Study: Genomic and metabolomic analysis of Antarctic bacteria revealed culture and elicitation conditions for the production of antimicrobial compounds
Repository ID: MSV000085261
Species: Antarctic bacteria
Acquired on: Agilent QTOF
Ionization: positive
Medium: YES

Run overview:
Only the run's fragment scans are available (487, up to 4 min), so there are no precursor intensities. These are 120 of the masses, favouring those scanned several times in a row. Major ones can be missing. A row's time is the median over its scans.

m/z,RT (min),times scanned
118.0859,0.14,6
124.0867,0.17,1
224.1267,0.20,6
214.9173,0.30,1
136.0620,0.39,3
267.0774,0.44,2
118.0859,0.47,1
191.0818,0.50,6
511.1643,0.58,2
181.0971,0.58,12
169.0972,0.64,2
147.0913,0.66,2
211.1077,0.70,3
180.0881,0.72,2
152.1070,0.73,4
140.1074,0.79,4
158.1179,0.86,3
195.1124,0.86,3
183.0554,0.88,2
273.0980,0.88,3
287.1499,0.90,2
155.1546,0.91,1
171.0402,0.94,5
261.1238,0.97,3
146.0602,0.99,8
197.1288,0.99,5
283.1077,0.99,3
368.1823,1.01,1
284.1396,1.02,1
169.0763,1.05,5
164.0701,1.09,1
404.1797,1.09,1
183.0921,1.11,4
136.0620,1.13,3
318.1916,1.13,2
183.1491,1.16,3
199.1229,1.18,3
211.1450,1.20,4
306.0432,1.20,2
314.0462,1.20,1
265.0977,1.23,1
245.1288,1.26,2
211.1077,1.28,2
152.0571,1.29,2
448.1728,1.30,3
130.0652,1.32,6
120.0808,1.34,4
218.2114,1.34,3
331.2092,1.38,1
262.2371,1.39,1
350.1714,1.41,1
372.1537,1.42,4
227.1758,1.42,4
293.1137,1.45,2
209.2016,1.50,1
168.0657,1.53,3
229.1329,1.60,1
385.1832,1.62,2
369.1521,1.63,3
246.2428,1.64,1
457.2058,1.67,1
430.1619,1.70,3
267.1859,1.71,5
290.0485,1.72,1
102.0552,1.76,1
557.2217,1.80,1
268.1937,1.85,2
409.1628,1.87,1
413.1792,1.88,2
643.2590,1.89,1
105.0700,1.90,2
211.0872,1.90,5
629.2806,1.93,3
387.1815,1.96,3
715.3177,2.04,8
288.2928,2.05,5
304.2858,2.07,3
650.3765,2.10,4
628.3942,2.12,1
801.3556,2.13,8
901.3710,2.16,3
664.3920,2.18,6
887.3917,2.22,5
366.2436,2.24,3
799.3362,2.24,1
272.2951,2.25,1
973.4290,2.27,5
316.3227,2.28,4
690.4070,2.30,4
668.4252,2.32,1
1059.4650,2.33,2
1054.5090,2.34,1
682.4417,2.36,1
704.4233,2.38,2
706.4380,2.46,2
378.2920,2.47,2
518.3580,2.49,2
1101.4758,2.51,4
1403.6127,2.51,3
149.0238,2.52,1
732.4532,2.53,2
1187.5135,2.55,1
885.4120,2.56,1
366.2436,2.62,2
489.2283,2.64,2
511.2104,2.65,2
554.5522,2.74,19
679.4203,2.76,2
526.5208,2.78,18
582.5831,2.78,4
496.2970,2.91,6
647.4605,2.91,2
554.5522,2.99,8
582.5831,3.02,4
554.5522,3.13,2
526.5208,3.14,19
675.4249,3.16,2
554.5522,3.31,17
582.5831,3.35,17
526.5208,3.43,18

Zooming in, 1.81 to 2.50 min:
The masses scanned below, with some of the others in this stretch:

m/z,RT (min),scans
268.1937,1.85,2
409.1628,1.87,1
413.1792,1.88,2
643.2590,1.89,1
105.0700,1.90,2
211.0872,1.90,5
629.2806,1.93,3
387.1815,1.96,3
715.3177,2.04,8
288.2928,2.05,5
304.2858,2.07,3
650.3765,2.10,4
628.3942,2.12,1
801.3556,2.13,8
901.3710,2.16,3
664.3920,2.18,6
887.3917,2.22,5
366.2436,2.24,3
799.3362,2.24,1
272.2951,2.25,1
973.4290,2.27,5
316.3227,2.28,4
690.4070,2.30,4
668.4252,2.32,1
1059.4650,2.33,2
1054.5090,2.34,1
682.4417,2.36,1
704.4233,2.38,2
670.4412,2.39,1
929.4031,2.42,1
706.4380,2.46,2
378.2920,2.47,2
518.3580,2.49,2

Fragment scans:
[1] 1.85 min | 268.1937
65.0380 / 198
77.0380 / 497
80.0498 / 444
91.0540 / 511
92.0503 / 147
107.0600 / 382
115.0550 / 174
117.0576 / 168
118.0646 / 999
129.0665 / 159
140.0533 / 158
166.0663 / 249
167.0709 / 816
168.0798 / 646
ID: Low-mass fragments fit 80.0498 C5H6N+.

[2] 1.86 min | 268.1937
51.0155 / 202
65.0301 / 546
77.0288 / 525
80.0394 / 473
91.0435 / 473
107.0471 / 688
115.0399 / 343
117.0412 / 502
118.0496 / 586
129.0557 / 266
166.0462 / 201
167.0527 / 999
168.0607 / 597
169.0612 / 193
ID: No confident match or formula.

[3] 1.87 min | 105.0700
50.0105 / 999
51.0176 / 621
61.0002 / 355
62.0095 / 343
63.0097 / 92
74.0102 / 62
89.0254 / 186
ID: Composition C8H9+; not identified further. Much of the strong signal is not assigned to this ion.

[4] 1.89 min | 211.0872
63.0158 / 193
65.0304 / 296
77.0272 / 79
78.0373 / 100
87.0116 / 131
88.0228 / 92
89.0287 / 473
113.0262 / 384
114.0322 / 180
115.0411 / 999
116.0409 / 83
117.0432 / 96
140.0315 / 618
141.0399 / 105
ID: Best ion formula, uncertain: C13H11N2O+. This scan alone may not settle the call. Much of the strong signal is not assigned to this ion.

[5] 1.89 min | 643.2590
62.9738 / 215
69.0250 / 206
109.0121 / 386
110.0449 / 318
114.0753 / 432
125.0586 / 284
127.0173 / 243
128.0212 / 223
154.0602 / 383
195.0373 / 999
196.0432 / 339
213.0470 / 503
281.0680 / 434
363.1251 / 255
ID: No confident match or formula.

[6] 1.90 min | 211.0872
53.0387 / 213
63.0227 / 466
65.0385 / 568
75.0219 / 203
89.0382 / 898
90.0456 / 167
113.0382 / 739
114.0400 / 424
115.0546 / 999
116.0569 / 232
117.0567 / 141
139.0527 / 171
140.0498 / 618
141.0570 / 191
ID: Ion C13H11N2O+, likely [M+H]+ of C13H10N2O; structure open. Confidence 0.86.
Assigned peaks: m/z 53.0387 C4H5+ | m/z 63.0227 C5H3+ | m/z 65.0385 C5H5+ | m/z 89.0382 C7H5+ | m/z 113.0382 C9H5+ (C4H6N2O lost) | m/z 115.0546 C9H7+ (C4H4N2O lost) | m/z 139.0527 C11H7+ (C2H4N2O lost) | m/z 140.0498 C10H6N+ (C3H5NO lost)

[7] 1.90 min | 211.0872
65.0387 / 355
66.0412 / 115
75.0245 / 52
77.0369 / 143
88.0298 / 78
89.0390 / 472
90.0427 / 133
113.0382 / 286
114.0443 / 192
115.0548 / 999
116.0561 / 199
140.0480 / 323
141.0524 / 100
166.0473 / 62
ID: Ion C13H11N2O+, likely [M+H]+ of C13H10N2O; structure open. Confidence 0.86.
Assigned peaks: m/z 65.0387 C5H5+ | m/z 77.0369 C6H5+ | m/z 89.0390 C7H5+ | m/z 113.0382 C9H5+ (C4H6N2O lost) | m/z 115.0548 C9H7+ (C4H4N2O lost) | m/z 140.0480 C10H6N+ (C3H5NO lost)

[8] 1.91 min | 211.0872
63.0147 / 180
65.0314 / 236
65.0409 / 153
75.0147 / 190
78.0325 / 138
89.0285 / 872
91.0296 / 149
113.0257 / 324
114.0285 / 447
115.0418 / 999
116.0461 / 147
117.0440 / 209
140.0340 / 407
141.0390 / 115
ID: Best ion formula, uncertain: C13H11N2O+. This scan alone may not settle the call. Much of the strong signal is not assigned to this ion.

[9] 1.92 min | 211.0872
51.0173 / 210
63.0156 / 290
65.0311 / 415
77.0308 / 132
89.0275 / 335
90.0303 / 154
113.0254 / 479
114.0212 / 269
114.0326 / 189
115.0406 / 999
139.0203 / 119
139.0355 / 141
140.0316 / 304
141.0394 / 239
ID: Best ion formula, uncertain: C13H11N2O+. This scan alone may not settle the call. Much of the strong signal is not assigned to this ion.

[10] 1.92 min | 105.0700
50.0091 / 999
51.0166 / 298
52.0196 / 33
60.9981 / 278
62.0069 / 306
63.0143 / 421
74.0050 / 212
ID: Composition C8H9+; not identified further. Much of the strong signal is not assigned to this ion.

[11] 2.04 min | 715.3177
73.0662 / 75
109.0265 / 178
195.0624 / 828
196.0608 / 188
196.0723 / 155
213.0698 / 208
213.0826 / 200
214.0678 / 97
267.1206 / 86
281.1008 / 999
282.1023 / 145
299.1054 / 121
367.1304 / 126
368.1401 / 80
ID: Low-mass fragments fit 73.0662 C4H9O+.

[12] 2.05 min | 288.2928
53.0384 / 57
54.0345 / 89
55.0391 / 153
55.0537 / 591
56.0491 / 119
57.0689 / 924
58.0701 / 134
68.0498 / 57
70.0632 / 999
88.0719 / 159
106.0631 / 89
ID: Low-mass fragments fit 68.0498 C4H6N+, 57.0689 C4H9+, 56.0491 C3H6N+, 55.0537 C4H7+, 54.0345 C3H4N+.

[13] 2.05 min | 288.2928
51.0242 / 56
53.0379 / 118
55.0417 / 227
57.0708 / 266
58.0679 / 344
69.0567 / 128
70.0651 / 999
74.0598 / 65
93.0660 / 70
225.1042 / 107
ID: Low-mass fragments fit 74.0598 C3H8NO+, 70.0651 C4H8N+, 57.0708 C4H9+, 51.0242 C4H3+. Possible markers: 70.0651 (proline immonium).

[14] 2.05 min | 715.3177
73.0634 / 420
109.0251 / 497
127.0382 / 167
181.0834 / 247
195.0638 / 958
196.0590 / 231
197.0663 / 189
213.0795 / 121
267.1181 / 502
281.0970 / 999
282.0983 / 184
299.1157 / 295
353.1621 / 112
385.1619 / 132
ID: No confident match or formula.

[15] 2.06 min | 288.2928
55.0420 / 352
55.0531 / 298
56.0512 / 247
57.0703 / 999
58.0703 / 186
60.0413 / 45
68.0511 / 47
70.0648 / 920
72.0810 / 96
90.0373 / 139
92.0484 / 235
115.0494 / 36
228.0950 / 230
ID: Low-mass fragments fit 72.0810 C4H10N+, 70.0648 C4H8N+, 57.0703 C4H9+, 55.0531 C4H7+. Possible markers: 70.0648 (proline immonium).

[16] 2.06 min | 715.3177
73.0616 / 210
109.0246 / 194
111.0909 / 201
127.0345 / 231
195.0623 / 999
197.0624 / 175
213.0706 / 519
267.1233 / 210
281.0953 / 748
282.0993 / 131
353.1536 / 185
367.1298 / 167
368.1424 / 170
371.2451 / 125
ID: Unassigned.

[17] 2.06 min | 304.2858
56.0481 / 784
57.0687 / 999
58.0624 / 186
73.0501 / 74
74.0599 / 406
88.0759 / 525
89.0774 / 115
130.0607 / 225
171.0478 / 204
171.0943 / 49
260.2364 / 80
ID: Ion C17H38NO3+, likely [M+H]+ of C17H37NO3; structure open. Confidence 0.75.
Assigned peaks: m/z 56.0481 C3H6N+ | m/z 57.0687 C4H9+ | m/z 74.0599 C3H8NO+ | m/z 88.0759 C4H10NO+
Structure candidates for C17H37NO3 [M+H]+, most likely first: N,N-bis(2-hydroxyethyl)tridecan-1-amine oxide, CCCCCCCCCCCCC[N+]([O-])(CCO)CCO: 0.12 | CCCCCCCCCCCC[N+]([O-])(CCO)CCCO (in silico): 0.03 | something else: 0.85

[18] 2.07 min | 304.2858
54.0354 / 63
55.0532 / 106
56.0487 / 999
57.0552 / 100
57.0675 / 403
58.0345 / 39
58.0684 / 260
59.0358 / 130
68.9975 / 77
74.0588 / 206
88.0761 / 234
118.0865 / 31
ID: Ion C17H38NO3+, likely [M+H]+ of C17H37NO3; structure open. Confidence 0.76.
Assigned peaks: m/z 55.0532 C4H7+ | m/z 56.0487 C3H6N+ | m/z 74.0588 C3H8NO+ | m/z 88.0761 C4H10NO+
Structure candidates for C17H37NO3 [M+H]+, most likely first: N,N-bis(2-hydroxyethyl)tridecan-1-amine oxide, CCCCCCCCCCCCC[N+]([O-])(CCO)CCO: 0.12 | CCCCCCCCCCCC[N+]([O-])(CCO)CCCO (in silico): 0.03 | something else: 0.85

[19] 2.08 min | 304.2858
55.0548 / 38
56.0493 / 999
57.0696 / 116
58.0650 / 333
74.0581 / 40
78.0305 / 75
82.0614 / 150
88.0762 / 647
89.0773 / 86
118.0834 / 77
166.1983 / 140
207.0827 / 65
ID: Ion C17H38NO3+, likely [M+H]+ of C17H37NO3; structure open. Confidence 0.74.
Assigned peaks: m/z 56.0493 C3H6N+ | m/z 57.0696 C4H9+ | m/z 58.0650 C3H8N+ | m/z 88.0762 C4H10NO+
Structure candidates for C17H37NO3 [M+H]+, most likely first: N,N-bis(2-hydroxyethyl)tridecan-1-amine oxide, CCCCCCCCCCCCC[N+]([O-])(CCO)CCO: 0.12 | CCCCCCCCCCCC[N+]([O-])(CCO)CCCO (in silico): 0.03 | something else: 0.85

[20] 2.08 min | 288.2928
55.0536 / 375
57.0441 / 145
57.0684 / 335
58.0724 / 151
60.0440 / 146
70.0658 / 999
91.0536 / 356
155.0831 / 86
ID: Low-mass fragments fit 70.0658 C4H8N+, 60.0440 C2H6NO+, 57.0684 C4H9+, 57.0441 C2H5N2+, 55.0536 C4H7+. Possible markers: 70.0658 (proline immonium).

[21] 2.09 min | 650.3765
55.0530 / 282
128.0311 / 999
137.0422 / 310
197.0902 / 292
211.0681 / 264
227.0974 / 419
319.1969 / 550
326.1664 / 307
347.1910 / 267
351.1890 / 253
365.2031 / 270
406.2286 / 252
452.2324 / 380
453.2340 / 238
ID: Low-mass fragments fit 55.0530 C4H7+.

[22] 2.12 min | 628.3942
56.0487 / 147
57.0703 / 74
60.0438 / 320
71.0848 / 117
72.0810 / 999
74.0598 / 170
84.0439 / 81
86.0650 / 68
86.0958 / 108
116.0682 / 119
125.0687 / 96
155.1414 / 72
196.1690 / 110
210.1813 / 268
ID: Low-mass fragments fit 86.0958 C5H12N+, 74.0598 C3H8NO+, 72.0810 C4H10N+, 71.0848 C5H11+, 60.0438 C2H6NO+, 57.0703 C4H9+, 56.0487 C3H6N+.

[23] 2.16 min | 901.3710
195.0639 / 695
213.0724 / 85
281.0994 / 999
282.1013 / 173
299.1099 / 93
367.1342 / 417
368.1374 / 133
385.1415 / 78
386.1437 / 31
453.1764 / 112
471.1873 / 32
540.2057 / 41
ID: [M+Na]+ of C40H62O21, probably CC(O)CC(=O)OC(C)CC(=O)OC(C)CC(=O)OC(C)CC(=O)OC(C)CC(=O)OC(C)CC(=O)OC(C)CC(=O)OC(C)CC(=O)OC(C)CC(=O)OC(C)CC(=O)O. Confidence 0.75.
Assigned peaks: m/z 213.0724 C8H14NaO5+
Structure candidates for C40H62O21 [M+Na]+, most likely first: CC(O)CC(=O)OC(C)CC(=O)OC(C)CC(=O)OC(C)CC(=O)OC(C)CC(=O)OC(C)CC(=O)OC(C)CC(=O)OC(C)CC(=O)OC(C)CC(=O)OC(C)CC(=O)O: 0.75 | something else: 0.25

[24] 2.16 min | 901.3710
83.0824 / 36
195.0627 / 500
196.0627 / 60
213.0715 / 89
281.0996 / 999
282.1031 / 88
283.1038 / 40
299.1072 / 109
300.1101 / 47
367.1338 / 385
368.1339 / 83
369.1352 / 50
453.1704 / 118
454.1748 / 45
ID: [M+Na]+ of C40H62O21, probably CC(O)CC(=O)OC(C)CC(=O)OC(C)CC(=O)OC(C)CC(=O)OC(C)CC(=O)OC(C)CC(=O)OC(C)CC(=O)OC(C)CC(=O)OC(C)CC(=O)OC(C)CC(=O)O. Confidence 0.74. Likely class: Carboxylic acids and derivatives.
Assigned peaks: m/z 213.0715 C8H14NaO5+
Structure candidates for C40H62O21 [M+Na]+, most likely first: CC(O)CC(=O)OC(C)CC(=O)OC(C)CC(=O)OC(C)CC(=O)OC(C)CC(=O)OC(C)CC(=O)OC(C)CC(=O)OC(C)CC(=O)OC(C)CC(=O)OC(C)CC(=O)O: 0.74 | something else: 0.26

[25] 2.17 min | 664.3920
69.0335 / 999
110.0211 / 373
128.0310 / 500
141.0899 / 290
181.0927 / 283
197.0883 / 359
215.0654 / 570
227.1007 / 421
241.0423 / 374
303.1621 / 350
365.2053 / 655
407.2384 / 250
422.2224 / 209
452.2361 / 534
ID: No confident match or formula.

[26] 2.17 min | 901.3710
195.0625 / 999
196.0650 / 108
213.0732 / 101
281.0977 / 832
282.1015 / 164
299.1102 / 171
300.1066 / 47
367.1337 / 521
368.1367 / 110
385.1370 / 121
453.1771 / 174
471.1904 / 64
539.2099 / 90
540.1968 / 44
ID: [M+Na]+ of C40H62O21, probably CC(O)CC(=O)OC(C)CC(=O)OC(C)CC(=O)OC(C)CC(=O)OC(C)CC(=O)OC(C)CC(=O)OC(C)CC(=O)OC(C)CC(=O)OC(C)CC(=O)OC(C)CC(=O)O. Confidence 0.74. Likely class: Carboxylic acids and derivatives.
Assigned peaks: m/z 195.0625 C8H12NaO4+
Structure candidates for C40H62O21 [M+Na]+, most likely first: CC(O)CC(=O)OC(C)CC(=O)OC(C)CC(=O)OC(C)CC(=O)OC(C)CC(=O)OC(C)CC(=O)OC(C)CC(=O)OC(C)CC(=O)OC(C)CC(=O)OC(C)CC(=O)O: 0.74 | something else: 0.26

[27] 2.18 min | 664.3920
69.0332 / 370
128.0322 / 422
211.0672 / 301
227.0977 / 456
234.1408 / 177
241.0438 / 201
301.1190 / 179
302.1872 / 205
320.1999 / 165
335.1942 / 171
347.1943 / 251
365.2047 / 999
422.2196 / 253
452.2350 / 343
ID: No confident match or formula.

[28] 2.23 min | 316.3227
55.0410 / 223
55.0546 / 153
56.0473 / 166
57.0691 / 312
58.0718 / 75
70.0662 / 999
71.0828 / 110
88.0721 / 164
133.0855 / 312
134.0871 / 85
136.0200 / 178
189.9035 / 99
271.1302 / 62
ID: Composition C19H42NO2+; not identified further. This scan alone may not settle the call. Confidence 0.96.
Assigned peaks: m/z 55.0546 C4H7+ | m/z 57.0691 C4H9+ | m/z 70.0662 C4H8N+

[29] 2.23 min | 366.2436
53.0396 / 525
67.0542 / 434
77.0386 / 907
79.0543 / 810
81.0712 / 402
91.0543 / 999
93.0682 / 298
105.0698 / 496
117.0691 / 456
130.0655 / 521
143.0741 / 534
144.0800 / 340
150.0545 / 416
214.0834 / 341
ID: Best ion formula, uncertain: C24H32NO2+. This scan alone may not settle the call. Confidence 0.67.
Assigned peaks: m/z 53.0396 C4H5+ | m/z 67.0542 C5H7+ | m/z 77.0386 C6H5+ | m/z 79.0543 C6H7+ | m/z 81.0712 C6H9+ | m/z 91.0543 C7H7+ | m/z 93.0682 C7H9+ | m/z 105.0698 C8H9+ | m/z 117.0691 C9H9+ | m/z 130.0655 C9H8N+ | m/z 144.0800 C10H10N+ | m/z 150.0545 C8H8NO2+ | m/z 214.0834 C13H12NO2+

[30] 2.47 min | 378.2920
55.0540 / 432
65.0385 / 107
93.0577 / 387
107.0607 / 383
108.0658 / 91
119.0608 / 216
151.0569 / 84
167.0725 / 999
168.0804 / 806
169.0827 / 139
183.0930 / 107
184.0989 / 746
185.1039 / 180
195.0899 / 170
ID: Candidate ion formulas, none certain: C22H40N3S+ 0.12. Low-mass fragments fit 65.0385 C5H5+, 55.0540 C4H7+.

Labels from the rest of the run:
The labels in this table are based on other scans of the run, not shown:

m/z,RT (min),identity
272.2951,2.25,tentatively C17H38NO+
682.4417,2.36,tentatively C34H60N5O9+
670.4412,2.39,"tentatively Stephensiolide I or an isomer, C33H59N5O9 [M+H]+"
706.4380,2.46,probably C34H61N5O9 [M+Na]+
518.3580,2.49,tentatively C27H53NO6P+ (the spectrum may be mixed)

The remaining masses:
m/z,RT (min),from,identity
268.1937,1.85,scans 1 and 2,unknown
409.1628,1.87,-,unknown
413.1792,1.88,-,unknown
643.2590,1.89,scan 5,unknown
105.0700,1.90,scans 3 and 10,probably C8H9+ (the spectrum may be mixed)
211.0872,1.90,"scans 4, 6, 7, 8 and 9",probably C13H10N2O [M+H]+
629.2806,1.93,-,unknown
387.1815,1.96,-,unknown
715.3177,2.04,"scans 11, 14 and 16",unknown
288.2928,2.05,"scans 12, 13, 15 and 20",unknown
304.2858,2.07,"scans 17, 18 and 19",probably C17H37NO3 [M+H]+
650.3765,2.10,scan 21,unknown
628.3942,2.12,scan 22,unknown
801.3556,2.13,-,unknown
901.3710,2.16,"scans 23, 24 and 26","likely CC(O)CC(=O)OC(C)CC(=O)OC(C)CC(=O)OC(C)CC(=O)OC(C)CC(=O)OC(C)CC(=O)OC(C)CC(=O)OC(C)CC(=O)OC(C)CC(=O)OC(C)CC(=O)O, C40H62O21 [M+Na]+"
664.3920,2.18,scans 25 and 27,unknown
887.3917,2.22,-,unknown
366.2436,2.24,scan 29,tentatively C24H32NO2+
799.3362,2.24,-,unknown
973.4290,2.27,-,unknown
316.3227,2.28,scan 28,probably C19H42NO2+
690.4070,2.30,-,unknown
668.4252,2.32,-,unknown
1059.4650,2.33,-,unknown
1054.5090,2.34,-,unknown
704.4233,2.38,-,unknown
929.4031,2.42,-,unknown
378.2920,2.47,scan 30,unknown